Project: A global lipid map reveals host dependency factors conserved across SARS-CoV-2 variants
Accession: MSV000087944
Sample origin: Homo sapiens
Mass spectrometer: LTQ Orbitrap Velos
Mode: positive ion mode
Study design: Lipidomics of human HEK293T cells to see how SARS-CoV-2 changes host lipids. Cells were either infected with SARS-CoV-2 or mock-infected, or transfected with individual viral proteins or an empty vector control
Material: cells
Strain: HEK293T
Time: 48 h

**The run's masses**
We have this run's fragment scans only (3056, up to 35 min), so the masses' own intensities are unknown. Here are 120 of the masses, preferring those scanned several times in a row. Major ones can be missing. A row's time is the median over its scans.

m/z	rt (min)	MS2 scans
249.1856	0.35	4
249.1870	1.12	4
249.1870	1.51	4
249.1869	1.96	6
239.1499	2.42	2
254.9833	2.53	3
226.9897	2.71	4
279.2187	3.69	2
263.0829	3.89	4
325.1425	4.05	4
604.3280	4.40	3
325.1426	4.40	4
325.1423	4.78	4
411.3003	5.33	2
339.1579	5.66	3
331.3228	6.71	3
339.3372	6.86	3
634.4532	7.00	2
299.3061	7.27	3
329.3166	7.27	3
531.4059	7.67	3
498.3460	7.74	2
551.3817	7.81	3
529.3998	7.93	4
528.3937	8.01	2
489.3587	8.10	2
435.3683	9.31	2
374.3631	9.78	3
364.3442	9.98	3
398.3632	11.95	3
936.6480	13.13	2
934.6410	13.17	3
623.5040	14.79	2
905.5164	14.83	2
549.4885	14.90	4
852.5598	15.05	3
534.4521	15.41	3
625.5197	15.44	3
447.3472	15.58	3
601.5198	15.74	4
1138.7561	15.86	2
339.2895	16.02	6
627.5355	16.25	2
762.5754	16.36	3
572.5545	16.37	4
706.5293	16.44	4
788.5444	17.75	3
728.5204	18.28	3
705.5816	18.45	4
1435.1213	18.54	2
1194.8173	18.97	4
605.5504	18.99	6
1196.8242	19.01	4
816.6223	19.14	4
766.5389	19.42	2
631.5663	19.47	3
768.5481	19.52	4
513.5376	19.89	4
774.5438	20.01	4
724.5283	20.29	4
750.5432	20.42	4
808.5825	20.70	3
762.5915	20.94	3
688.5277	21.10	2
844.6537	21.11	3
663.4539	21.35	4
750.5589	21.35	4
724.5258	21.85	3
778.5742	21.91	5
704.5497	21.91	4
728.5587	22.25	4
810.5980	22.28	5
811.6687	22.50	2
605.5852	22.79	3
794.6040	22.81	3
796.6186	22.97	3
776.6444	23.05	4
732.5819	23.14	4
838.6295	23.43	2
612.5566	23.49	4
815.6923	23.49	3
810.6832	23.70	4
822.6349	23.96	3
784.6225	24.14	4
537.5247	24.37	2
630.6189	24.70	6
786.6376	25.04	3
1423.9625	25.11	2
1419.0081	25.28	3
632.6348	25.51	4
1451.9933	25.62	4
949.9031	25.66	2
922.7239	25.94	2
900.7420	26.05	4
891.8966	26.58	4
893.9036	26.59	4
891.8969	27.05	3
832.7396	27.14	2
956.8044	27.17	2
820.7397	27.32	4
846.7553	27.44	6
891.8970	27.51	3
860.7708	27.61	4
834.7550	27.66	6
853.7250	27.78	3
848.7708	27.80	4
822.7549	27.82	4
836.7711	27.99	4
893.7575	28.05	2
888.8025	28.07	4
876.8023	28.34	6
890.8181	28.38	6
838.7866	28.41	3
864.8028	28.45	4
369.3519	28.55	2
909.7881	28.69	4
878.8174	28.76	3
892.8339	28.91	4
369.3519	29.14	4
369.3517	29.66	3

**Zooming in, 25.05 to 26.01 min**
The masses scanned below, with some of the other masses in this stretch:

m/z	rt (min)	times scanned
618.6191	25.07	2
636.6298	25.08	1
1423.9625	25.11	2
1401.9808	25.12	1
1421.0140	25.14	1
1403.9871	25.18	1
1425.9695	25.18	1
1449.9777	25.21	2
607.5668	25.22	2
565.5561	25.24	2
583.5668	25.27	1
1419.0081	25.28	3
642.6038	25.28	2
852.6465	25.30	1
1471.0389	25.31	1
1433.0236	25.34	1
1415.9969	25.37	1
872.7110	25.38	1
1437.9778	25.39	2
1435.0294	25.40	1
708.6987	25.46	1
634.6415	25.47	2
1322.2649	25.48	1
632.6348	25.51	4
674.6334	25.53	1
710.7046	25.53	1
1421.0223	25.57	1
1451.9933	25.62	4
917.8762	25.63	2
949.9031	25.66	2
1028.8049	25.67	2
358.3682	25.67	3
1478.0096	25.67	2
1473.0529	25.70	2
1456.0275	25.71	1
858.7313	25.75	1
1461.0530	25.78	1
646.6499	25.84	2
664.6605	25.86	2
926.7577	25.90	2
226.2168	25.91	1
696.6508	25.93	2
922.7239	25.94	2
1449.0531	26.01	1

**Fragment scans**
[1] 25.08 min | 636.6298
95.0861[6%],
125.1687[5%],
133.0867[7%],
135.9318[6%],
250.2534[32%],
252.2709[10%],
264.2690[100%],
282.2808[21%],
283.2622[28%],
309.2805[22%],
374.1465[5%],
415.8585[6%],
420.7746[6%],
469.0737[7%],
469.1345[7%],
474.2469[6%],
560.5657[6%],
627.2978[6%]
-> Cer 41:1;O2, C41H81NO3, [M+H]+; ceramide by its class-specific fragments. Sum composition; the individual chains are not resolved.
Fragment ions:
  95.0861 C7H11+
  250.2534 C17H32N+
  264.2690 C18H34N+

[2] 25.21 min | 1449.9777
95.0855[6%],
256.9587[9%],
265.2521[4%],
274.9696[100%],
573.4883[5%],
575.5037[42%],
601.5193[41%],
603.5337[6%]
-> Best ion formula, uncertain: C79H144NaO17P2+. Confidence 0.64.
Fragment ions:
  95.0855 C7H11+
  256.9587 C3H8NaO8P2+
  265.2521 C18H33O+
  274.9696 C3H10NaO9P2+

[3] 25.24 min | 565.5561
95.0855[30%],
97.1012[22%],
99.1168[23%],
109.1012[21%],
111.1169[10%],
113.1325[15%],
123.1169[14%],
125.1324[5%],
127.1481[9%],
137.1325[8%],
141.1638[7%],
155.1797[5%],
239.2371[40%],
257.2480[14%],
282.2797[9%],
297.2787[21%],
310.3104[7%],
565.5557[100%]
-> Candidate ion formulas, none certain: C37H73O3+, score 0.88. If right, neutral C37H72O3, [M+H]+. Under C37H73O3+: fragment formulas: 297.2787 C19H37O2+, 257.2480 C16H33O2+, 239.2371 C16H31O+, 155.1797 C11H23+, 141.1638 C10H21+, 137.1325 C10H17+, 127.1481 C9H19+, 125.1324 C9H17+, 123.1169 C9H15+, 113.1325 C8H17+, 111.1169 C8H15+, 109.1012 C8H13+, 99.1168 C7H15+, 97.1012 C7H13+, 95.0855 C7H11+.

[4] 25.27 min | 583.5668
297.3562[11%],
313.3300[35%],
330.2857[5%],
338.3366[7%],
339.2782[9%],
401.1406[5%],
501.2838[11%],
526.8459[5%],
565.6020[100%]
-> The ion is C37H75O4+. A better scan would help confirm this. Much of the strong signal is not assigned to this ion.

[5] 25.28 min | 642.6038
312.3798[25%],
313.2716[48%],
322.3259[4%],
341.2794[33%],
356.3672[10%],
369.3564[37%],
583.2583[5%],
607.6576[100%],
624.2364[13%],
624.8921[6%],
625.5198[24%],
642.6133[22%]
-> Best ion formula, uncertain: C39H80NO5+. Much of the strong signal is not assigned to this ion.

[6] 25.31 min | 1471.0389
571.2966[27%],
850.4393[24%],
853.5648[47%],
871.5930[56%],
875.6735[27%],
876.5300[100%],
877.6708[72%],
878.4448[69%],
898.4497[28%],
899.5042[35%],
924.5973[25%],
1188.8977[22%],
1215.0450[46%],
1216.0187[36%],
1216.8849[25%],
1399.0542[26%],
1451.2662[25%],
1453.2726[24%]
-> Best ion formula, uncertain: C81H150NO17P2+. Much of the strong signal is not assigned to this ion.

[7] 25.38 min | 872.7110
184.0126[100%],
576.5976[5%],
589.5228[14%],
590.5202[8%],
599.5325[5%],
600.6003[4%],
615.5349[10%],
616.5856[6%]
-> Likely formula C50H98NO8P ([M+H]+, ion C50H99NO8P+). Confidence 0.91. Class: Glycerophospholipids. A better scan would help confirm this.

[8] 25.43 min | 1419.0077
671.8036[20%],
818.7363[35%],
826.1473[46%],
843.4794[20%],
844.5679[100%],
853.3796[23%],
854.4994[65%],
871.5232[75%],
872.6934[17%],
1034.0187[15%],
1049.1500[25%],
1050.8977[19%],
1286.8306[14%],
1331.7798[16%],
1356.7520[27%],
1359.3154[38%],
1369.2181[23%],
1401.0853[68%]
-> Best ion formula, uncertain: C77H146NO17P2+. Much of the strong signal is not assigned to this ion.

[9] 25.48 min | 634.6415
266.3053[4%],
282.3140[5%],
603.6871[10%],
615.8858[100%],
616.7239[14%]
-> Likely inorganic or metal-containing ion. Confidence 0.80.

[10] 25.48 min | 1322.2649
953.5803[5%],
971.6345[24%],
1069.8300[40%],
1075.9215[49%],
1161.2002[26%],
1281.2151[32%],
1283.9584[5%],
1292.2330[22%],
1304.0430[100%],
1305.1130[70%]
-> The ion is C84H166N2NaO6+. This ion alone may not settle the call.

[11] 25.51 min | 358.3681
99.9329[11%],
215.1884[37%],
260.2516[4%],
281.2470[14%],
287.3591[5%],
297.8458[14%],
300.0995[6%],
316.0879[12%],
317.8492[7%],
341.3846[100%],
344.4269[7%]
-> Best ion formula, uncertain: C22H48NO2+.

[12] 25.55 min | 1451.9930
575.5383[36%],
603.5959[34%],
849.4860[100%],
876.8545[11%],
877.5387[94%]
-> Best ion formula, uncertain: C79H146NaO17P2+. A better scan would help confirm this. Much of the strong signal is not assigned to this ion.

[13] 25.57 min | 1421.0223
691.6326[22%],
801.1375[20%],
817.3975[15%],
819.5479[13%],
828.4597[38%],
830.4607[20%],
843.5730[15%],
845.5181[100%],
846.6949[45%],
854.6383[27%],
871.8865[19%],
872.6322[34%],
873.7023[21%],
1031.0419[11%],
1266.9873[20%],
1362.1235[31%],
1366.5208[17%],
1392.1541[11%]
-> Best ion formula, uncertain: C77H148NO17P2+. Much of the strong signal is not assigned to this ion.

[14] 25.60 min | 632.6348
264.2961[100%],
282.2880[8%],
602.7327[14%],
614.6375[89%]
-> The ion is C42H82NO2+. A better scan would help confirm this. Much of the strong signal is not assigned to this ion.

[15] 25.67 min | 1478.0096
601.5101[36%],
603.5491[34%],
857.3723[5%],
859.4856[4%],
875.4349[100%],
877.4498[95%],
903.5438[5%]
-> Best ion formula, uncertain: C81H148NaO17P2+. A better scan would help confirm this. Much of the strong signal is not assigned to this ion.

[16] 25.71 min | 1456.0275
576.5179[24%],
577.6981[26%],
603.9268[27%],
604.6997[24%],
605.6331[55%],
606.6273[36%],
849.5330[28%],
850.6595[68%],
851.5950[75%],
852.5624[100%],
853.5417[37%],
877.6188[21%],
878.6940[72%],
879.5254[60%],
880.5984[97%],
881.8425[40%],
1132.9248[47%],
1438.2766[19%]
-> Best ion formula, uncertain: C81H149O17P2+. This ion alone may not settle the call. Much of the strong signal is not assigned to this ion.

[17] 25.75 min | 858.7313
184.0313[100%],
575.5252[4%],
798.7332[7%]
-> Likely the lipid PC O-42:1 (C50H100NO7P, [M+H]+). A better scan would help confirm this. Confidence 0.78.

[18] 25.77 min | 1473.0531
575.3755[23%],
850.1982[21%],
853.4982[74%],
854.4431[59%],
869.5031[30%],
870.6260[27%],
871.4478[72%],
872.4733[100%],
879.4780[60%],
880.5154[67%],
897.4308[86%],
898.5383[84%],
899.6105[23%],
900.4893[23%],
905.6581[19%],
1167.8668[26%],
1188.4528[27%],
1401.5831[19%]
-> Best ion formula, uncertain: C81H152NO17P2+. Much of the strong signal is not assigned to this ion.

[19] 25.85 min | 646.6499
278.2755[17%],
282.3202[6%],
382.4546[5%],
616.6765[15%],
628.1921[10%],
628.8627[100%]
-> The ion is C43H84NO2+. A better scan would help confirm this. Much of the strong signal is not assigned to this ion.

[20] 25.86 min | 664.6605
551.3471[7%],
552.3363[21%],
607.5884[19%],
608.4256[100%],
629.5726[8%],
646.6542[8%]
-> The ion is C43H86NO3+. A better scan would help confirm this. Much of the strong signal is not assigned to this ion.

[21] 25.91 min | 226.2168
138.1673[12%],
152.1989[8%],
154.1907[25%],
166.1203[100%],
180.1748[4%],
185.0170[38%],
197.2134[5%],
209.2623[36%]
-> Best ion formula, uncertain: C14H28NO+. A better scan would help confirm this. Much of the strong signal is not assigned to this ion.

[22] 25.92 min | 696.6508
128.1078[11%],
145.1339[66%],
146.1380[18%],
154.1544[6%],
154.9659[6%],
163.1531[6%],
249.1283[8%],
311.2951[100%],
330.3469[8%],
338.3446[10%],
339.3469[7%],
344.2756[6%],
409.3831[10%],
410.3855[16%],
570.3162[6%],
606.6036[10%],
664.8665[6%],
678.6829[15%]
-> Best ion formula, uncertain: C43H86NO5+.

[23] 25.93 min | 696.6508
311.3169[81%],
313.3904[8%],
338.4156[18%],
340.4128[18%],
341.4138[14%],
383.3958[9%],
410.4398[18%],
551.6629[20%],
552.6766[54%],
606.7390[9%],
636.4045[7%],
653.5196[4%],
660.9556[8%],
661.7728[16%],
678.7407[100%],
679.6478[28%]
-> Best ion formula, uncertain: C43H86NO5+. Much of the strong signal is not assigned to this ion.

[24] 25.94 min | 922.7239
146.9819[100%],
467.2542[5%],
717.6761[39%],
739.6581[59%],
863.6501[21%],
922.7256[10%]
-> Likely the lipid PC 44:1 (C52H102NO8P, [M+Na]+). This ion alone may not settle the call. Confidence 0.77.
Fragment ions:
  146.9819 C2H5NaO4P+
  467.2542 C23H41NaO6P+
  739.6581 C47H88NaO4+
  863.6501 C49H93NaO8P+
  922.7256 C52H102NNaO8P+ (precursor)

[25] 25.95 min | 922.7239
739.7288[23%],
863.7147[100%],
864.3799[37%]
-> Likely the lipid PC 44:1 (C52H102NO8P, [M+Na]+). This ion alone may not settle the call. Confidence 0.77.
Fragment ions:
  739.7288 C49H96NaO2+
  863.7147 C52H98NO6P+•

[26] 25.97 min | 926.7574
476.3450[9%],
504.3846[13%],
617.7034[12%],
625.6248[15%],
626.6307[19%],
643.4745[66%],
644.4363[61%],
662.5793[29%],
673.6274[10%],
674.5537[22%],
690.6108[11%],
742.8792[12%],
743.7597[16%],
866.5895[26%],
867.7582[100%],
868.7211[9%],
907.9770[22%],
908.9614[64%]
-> Best ion formula, uncertain: C54H105NO8P+. This ion alone may not settle the call.

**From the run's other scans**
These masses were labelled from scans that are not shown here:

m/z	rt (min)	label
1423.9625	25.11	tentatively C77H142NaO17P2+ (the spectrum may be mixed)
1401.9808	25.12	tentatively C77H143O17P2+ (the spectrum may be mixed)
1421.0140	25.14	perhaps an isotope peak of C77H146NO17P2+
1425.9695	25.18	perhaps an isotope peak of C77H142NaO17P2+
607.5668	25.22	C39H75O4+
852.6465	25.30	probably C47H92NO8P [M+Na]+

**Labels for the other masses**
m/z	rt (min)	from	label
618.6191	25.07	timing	probably [M+H-H2O]+ of the molecule that gives 636.6298 (Cer 41:1;O2)
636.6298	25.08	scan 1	Cer 41:1;O2, C41H81NO3 [M+H]+
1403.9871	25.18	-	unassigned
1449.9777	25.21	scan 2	tentatively C79H144NaO17P2+
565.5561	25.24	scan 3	unassigned
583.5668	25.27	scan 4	probably C37H75O4+ (the spectrum may be mixed)
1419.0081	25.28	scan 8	tentatively C77H146NO17P2+ (the spectrum may be mixed)
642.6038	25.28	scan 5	tentatively C39H80NO5+ (the spectrum may be mixed)
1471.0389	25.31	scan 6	tentatively C81H150NO17P2+ (the spectrum may be mixed)
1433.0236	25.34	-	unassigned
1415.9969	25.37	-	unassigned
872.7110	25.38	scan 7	probably C50H98NO8P [M+H]+
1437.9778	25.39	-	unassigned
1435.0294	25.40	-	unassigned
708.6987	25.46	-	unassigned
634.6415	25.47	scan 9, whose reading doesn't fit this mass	unassigned
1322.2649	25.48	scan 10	probably C84H166N2NaO6+
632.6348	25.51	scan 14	probably C42H82NO2+ (the spectrum may be mixed)
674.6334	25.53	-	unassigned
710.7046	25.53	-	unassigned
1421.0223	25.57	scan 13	tentatively C77H148NO17P2+ (the spectrum may be mixed)
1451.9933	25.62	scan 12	tentatively C79H146NaO17P2+ (the spectrum may be mixed)
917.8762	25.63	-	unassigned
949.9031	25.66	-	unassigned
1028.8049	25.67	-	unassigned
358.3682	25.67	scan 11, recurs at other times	tentatively C22H48NO2+ (perhaps background, or a peak's tail)
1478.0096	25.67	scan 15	tentatively C81H148NaO17P2+ (the spectrum may be mixed)
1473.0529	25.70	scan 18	tentatively C81H152NO17P2+ (the spectrum may be mixed)
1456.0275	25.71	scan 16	tentatively C81H149O17P2+ (the spectrum may be mixed)
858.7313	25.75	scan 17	likely PC O-42:1, C50H100NO7P [M+H]+
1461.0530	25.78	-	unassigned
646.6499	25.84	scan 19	probably C43H84NO2+ (the spectrum may be mixed)
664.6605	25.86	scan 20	probably C43H86NO3+ (the spectrum may be mixed)
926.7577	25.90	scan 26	tentatively C54H105NO8P+
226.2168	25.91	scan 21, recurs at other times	tentatively C14H28NO+ (the spectrum may be mixed) (perhaps background, or a peak's tail)
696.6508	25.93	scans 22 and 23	tentatively C43H86NO5+
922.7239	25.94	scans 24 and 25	likely PC 44:1, C52H102NO8P [M+Na]+
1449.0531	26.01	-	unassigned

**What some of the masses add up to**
- At 25.08 min, 2 masses probably come from one molecule, Cer 41:1;O2 (C41H81NO3): 636.6298 [M+H]+ and 618.6191 [M+H-H2O]+.